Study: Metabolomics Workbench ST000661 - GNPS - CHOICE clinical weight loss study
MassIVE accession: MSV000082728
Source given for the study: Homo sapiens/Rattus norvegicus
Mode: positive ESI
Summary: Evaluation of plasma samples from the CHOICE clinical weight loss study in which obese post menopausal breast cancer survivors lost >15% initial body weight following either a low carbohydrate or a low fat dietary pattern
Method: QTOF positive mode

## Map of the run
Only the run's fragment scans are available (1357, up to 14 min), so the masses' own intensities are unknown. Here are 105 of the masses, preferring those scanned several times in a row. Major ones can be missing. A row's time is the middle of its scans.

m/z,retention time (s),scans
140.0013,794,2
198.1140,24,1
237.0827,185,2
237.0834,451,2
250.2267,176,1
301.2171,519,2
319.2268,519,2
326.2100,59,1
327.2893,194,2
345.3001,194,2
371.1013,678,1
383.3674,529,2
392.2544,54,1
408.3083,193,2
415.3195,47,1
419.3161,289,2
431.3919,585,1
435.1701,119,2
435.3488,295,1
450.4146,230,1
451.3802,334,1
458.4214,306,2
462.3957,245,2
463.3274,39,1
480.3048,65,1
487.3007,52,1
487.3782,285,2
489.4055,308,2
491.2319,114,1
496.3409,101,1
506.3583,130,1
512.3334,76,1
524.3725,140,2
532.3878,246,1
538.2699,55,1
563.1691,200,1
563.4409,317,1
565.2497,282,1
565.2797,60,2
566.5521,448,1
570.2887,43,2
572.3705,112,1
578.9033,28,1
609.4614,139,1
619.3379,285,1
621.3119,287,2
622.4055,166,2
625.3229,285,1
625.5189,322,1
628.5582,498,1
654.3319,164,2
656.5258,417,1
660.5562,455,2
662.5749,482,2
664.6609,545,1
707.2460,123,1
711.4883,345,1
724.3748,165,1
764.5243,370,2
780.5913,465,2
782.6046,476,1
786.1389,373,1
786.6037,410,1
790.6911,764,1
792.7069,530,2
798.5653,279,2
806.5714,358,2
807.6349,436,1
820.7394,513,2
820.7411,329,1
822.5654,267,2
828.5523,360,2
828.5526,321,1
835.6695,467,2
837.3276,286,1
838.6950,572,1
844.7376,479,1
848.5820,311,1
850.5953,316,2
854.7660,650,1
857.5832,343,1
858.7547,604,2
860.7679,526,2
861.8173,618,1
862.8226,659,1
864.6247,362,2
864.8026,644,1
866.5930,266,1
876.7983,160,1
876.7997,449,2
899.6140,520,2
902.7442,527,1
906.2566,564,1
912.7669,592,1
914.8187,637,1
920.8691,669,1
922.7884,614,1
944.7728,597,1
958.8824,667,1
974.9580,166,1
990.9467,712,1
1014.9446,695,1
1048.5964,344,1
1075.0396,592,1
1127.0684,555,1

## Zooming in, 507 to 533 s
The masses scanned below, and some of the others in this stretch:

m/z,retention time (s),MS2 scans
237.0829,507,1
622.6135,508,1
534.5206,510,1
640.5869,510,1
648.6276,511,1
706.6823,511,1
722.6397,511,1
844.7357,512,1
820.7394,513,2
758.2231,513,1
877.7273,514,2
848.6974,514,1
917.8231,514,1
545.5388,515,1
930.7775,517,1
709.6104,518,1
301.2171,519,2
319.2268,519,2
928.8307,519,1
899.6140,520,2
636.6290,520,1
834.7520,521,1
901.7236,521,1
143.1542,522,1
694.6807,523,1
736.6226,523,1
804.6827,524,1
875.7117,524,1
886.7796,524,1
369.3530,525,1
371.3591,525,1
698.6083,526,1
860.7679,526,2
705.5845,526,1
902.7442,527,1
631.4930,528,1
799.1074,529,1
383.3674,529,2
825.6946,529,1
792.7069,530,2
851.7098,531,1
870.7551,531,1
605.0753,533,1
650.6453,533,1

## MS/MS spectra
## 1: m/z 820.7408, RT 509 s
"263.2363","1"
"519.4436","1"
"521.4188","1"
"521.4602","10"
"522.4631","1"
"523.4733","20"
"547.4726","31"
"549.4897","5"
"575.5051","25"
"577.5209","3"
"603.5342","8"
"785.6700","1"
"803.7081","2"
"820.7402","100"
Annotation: Level 3: TG 48:2 | C51H94O6 | [M+NH4]+.
Peak assignments:
- 263.2363 C18H31O+
- 521.4602 C33H61O4+
- 523.4733 C33H63O4+
- 547.4726 C35H63O4+
- 549.4897 C35H65O4+
- 575.5051 C37H67O4+
- 577.5209 C37H69O4+
- 603.5342 C39H71O4+
- 820.7402 C51H98NO6+ (precursor)

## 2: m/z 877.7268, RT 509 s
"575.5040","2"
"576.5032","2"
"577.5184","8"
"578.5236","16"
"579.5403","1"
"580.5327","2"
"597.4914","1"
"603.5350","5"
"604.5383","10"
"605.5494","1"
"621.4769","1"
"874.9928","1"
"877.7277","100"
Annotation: Tentative composition C53H98NO8+. The selected precursor is its M+1 isotope peak.

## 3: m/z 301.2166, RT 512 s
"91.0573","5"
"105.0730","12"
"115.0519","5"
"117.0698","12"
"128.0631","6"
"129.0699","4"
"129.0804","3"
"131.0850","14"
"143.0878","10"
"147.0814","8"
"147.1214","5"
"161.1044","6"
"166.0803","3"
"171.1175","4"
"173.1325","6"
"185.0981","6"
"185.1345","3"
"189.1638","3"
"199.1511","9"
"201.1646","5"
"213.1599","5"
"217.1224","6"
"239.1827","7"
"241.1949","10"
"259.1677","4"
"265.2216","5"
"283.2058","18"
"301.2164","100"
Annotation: Ion formula C20H29O2+; adduct and structure open. (p = 1.00).
Peak assignments:
- 117.0698 C9H9+
- 128.0631 C10H8+•
- 129.0699 C10H9+
- 131.0850 C10H11+
- 147.0814 C10H11O+
- 171.1175 C13H15+
- 173.1325 C13H17+
- 185.0981 C13H13O+
- 189.1638 C14H21+
- 201.1646 C15H21+
- 217.1224 C14H17O2+
- 241.1949 C18H25+
- 283.2058 C20H27O+
- 301.2164 C20H29O2+ (precursor)

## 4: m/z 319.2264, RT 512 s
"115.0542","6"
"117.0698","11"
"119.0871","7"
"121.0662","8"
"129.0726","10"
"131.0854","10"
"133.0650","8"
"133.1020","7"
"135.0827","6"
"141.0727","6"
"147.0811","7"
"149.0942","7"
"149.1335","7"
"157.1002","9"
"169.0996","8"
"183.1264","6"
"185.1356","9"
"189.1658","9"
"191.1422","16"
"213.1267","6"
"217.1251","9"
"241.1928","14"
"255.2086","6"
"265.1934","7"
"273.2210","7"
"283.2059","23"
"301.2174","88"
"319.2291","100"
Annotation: Ion formula C20H31O3+; adduct and structure open. (p = 1.00).
Peak assignments:
- 115.0542 C9H7+
- 117.0698 C9H9+
- 119.0871 C9H11+
- 121.0662 C8H9O+
- 131.0854 C10H11+
- 133.0650 C9H9O+
- 133.1020 C10H13+
- 147.0811 C10H11O+
- 149.1335 C11H17+
- 273.2210 C19H29O+
- 283.2059 C20H27O+
- 301.2174 C20H29O2+
- 319.2291 C20H31O3+ (precursor)
Candidates for C20H32O4 [M+H-H2O]+, with the chance of each:
- 11-deoxy Prostaglandin E2, CCCCCC(O)C=CC1CCC(=O)C1CC=CCCCC(=O)O, p=0.16
- 9-Deoxy-delta12-PGD2, CCCCCC(O)CC=C1C(=O)CCC1CC=CCCCC(=O)O, p=0.03
- other, p=0.81

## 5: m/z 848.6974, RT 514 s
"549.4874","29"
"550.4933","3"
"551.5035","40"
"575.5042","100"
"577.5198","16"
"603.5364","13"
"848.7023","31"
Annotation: A weak lead: PC 40:0, C48H96NO8P, [M+H]+. The selected precursor is its M+2 isotope peak. (p = 0.54)

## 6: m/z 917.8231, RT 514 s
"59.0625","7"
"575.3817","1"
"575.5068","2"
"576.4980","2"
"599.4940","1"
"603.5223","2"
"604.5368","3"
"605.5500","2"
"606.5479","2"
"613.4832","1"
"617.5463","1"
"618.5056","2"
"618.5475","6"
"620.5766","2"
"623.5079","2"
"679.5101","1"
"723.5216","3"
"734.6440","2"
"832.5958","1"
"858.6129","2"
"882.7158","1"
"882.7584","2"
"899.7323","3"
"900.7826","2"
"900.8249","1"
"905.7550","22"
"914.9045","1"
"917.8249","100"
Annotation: Tentative composition C57H109N2O6+. This ion alone may not settle the call.

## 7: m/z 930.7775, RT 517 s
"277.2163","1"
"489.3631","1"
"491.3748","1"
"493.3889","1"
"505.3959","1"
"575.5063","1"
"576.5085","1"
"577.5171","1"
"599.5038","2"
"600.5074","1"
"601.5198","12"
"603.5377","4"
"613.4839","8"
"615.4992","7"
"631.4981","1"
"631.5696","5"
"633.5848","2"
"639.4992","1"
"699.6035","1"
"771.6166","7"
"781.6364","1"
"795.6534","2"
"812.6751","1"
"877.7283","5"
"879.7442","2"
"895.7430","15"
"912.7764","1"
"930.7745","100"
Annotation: Ion C57H104NO8+, likely [M+NH4]+ of C57H100O8; structure open. (p = 0.91). Class: Glycerolipids.
Peak assignments:
- 277.2163 C18H29O2+
- 491.3748 C30H51O5+
- 493.3889 C30H53O5+
- 575.5063 C37H67O4+
- 577.5171 C37H69O4+
- 599.5038 C39H67O4+
- 601.5198 C39H69O4+
- 603.5377 C39H71O4+
- 613.4839 C39H65O5+
- 615.4992 C39H67O5+
- 631.4981 C39H67O6+
- 631.5696 C41H75O4+
- 633.5848 C41H77O4+
- 771.6166 C48H83O7+
- 812.6751 C51H90NO6+
- 877.7283 C57H97O6+
- 895.7430 C57H99O7+
- 930.7745 C57H104NO8+ (precursor)

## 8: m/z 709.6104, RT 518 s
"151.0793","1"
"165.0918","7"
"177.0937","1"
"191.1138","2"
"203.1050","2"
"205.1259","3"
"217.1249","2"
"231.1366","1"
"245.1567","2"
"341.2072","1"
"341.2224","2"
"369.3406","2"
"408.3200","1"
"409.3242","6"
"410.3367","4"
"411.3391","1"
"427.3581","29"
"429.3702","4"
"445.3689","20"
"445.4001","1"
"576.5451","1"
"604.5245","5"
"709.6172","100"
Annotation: Tentative composition C42H81N2O6+. This ion alone may not settle the call.

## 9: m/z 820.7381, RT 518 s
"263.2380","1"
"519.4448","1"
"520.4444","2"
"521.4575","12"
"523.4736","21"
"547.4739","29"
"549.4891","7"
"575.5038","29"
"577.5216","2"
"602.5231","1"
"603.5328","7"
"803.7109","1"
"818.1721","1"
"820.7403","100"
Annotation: Lipid: TG 48:2 (C51H94O6, [M+NH4]+).
Peak assignments:
- 519.4448 C33H59O4+
- 521.4575 C33H61O4+
- 523.4736 C33H63O4+
- 547.4739 C35H63O4+
- 549.4891 C35H65O4+
- 575.5038 C37H67O4+
- 577.5216 C37H69O4+
- 603.5328 C39H71O4+
- 803.7109 C51H95O6+
- 820.7403 C51H98NO6+ (precursor)

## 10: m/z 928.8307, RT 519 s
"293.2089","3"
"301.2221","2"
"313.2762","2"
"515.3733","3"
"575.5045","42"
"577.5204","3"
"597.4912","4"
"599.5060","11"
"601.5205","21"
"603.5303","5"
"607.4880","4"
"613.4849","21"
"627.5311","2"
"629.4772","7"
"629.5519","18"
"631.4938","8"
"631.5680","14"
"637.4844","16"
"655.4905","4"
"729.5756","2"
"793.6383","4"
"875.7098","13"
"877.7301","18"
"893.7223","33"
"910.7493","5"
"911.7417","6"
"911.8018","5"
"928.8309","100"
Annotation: Level 3: TG 56:4 | C59H106O6 | [M+NH4]+. Sum composition; the individual chains are not resolved.
Peak assignments:
- 313.2762 C19H37O3+
- 575.5045 C37H67O4+
- 577.5204 C37H69O4+
- 599.5060 C39H67O4+
- 601.5205 C39H69O4+
- 629.5519 C41H73O4+
- 631.4938 C39H67O6+
- 631.5680 C41H75O4+
- 928.8309 C59H110NO6+ (precursor)

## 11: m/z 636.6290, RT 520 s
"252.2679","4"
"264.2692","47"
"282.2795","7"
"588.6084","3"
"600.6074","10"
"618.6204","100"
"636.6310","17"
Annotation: ceramide; Cer 18:1;O2/23:0; C41H81NO3; [M+H]+.
Peak assignments:
- 252.2679 C17H34N+
- 264.2692 C18H34N+
- 282.2795 C18H36NO+
- 600.6074 C41H78NO+
- 618.6204 C41H80NO2+
- 636.6310 C41H82NO3+ (precursor)

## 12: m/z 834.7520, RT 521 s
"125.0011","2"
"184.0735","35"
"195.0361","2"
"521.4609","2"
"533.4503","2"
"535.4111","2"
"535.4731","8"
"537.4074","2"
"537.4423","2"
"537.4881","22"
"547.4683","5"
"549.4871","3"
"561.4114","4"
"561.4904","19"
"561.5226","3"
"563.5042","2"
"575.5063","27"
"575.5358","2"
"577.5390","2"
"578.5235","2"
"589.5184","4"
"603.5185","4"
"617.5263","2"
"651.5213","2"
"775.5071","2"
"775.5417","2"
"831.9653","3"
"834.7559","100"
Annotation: triacylglycerol; TG 49:2; C52H96O6; [M+NH4]+.
Peak assignments:
- 521.4609 C33H61O4+
- 535.4731 C34H63O4+
- 537.4881 C34H65O4+
- 549.4871 C35H65O4+
- 561.4904 C36H65O4+
- 561.5226 C37H69O3+
- 563.5042 C36H67O4+
- 575.5063 C37H67O4+
- 589.5184 C38H69O4+
- 834.7559 C52H100NO6+ (precursor)

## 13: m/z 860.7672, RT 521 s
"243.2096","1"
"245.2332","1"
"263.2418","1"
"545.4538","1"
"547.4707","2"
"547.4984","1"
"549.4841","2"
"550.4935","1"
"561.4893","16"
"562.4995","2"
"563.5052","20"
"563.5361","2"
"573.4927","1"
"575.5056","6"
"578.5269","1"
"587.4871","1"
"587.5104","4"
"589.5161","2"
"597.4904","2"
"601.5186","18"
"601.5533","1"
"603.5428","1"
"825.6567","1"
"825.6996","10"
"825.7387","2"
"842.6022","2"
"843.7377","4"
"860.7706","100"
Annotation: Level 3: TG 51:3 | C54H98O6 | [M+NH4]+.
Peak assignments:
- 547.4707 C35H63O4+
- 561.4893 C36H65O4+
- 563.5052 C36H67O4+
- 573.4927 C37H65O4+
- 575.5056 C37H67O4+
- 601.5186 C39H69O4+
- 825.7387 C54H97O5+
- 860.7706 C54H102NO6+ (precursor)

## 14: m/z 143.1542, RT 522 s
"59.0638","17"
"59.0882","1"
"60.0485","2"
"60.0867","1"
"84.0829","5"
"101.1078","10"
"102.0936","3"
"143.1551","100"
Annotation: Tentative composition C8H19N2+. The call may need more than this one scan.

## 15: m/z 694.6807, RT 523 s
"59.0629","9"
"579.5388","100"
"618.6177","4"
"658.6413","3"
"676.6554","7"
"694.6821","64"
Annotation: Likely inorganic or metal-containing ion. (p = 0.80)

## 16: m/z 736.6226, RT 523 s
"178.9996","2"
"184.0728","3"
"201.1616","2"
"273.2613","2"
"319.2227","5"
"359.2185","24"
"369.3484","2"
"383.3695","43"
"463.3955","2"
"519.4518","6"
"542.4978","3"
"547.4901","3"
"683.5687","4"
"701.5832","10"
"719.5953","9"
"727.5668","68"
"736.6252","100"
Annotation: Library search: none. No formula scored well. Losses from the precursor: NH3 to 719.5953, H2O + NH3 to 701.5832.

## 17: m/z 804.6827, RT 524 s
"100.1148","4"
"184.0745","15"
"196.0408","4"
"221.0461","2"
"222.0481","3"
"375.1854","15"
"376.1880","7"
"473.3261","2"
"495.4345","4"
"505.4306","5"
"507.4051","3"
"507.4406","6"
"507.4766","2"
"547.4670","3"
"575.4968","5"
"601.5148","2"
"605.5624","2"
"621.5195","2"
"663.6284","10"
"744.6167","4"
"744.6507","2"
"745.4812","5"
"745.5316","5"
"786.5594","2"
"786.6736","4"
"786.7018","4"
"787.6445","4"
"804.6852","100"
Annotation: [M+H]+ of PC O-38:0, C46H94NO7P (rule-based lipid annotation).
Peak assignments:
- 184.0745 C5H15NO4P+
- 507.4766 C33H63O3+
- 605.5624 C36H78O4P+
- 621.5195 C35H74O6P+
- 663.6284 C43H83O4+
- 786.6736 C46H93NO6P+
- 804.6852 C46H95NO7P+ (precursor)

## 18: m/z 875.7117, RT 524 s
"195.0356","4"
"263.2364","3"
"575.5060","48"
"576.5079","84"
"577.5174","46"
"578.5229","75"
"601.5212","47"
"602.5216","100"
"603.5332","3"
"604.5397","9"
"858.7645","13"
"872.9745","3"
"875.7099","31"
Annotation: Tentative composition C55H96NaO6+. (p = 0.87) Class: Glycerolipids. This ion alone may not settle the call.

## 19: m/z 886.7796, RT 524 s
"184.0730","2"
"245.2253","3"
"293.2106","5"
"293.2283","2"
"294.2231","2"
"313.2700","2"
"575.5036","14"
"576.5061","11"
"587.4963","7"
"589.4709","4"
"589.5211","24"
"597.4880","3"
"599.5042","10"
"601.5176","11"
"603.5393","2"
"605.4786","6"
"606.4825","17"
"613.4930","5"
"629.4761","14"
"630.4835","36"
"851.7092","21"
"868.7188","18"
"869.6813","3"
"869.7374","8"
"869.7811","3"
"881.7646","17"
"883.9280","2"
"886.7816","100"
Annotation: Tentative composition C51H105N3O6P+. This ion alone may not settle the call.

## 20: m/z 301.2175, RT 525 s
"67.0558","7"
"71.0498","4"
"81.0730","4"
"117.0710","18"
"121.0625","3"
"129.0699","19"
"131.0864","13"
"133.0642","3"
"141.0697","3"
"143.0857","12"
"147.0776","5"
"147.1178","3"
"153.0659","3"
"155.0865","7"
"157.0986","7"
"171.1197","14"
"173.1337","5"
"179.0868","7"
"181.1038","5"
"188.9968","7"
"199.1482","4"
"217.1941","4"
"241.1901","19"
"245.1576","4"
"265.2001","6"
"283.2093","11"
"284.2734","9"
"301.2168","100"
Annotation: Ion formula C20H29O2+; adduct and structure open.

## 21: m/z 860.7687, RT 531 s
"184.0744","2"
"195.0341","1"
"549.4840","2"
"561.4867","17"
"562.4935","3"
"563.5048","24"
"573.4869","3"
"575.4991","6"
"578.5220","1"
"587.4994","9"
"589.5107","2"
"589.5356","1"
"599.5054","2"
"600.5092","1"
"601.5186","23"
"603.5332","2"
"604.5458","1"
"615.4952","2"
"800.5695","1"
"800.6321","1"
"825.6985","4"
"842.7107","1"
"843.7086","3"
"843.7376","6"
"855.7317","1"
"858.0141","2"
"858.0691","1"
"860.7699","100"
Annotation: Ion formula C54H102NO6+; adduct and structure open. (p = 1.00). Class: Glycerolipids.
Peak assignments:
- 561.4867 C36H65O4+
- 562.4935 C36H66O4+•
- 563.5048 C36H67O4+
- 573.4869 C37H65O4+
- 601.5186 C39H69O4+
- 603.5332 C39H71O4+
- 860.7699 C54H102NO6+ (precursor)

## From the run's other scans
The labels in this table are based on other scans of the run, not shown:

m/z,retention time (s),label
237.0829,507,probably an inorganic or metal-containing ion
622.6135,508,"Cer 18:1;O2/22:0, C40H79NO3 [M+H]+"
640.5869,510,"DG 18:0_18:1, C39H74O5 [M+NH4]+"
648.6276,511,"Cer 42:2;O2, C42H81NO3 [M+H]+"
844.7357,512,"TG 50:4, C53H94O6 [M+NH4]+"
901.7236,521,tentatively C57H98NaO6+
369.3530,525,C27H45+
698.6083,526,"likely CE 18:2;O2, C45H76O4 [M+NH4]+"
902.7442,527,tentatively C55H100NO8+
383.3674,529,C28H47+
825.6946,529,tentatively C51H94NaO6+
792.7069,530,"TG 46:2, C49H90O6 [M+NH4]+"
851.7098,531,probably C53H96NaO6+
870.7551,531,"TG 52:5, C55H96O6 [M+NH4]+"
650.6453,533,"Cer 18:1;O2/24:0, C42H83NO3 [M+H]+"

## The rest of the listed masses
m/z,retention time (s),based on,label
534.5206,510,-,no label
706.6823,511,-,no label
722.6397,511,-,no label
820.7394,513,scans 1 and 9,"TG 48:2, C51H94O6 [M+NH4]+"
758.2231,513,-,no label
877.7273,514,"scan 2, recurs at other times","perhaps an isotope peak of C53H98NO8+ (perhaps background, or a peak's tail)"
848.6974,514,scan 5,perhaps an isotope peak of C48H97NO8P+
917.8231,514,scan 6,tentatively C57H109N2O6+
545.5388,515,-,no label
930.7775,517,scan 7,probably C57H100O8 [M+NH4]+
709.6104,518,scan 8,tentatively C42H81N2O6+
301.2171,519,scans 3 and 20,C20H29O2+
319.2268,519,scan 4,C20H31O3+
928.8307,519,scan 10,"TG 56:4, C59H106O6 [M+NH4]+"
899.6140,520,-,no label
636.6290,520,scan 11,"Cer 18:1;O2/23:0, C41H81NO3 [M+H]+"
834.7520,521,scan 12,"TG 49:2, C52H96O6 [M+NH4]+"
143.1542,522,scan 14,tentatively C8H19N2+
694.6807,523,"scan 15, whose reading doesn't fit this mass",no label
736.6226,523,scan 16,no label
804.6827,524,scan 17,"PC O-38:0, C46H94NO7P [M+H]+"
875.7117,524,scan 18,tentatively C55H96NaO6+
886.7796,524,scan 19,tentatively C51H105N3O6P+
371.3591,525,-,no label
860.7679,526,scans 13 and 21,"TG 51:3, C54H98O6 [M+NH4]+"
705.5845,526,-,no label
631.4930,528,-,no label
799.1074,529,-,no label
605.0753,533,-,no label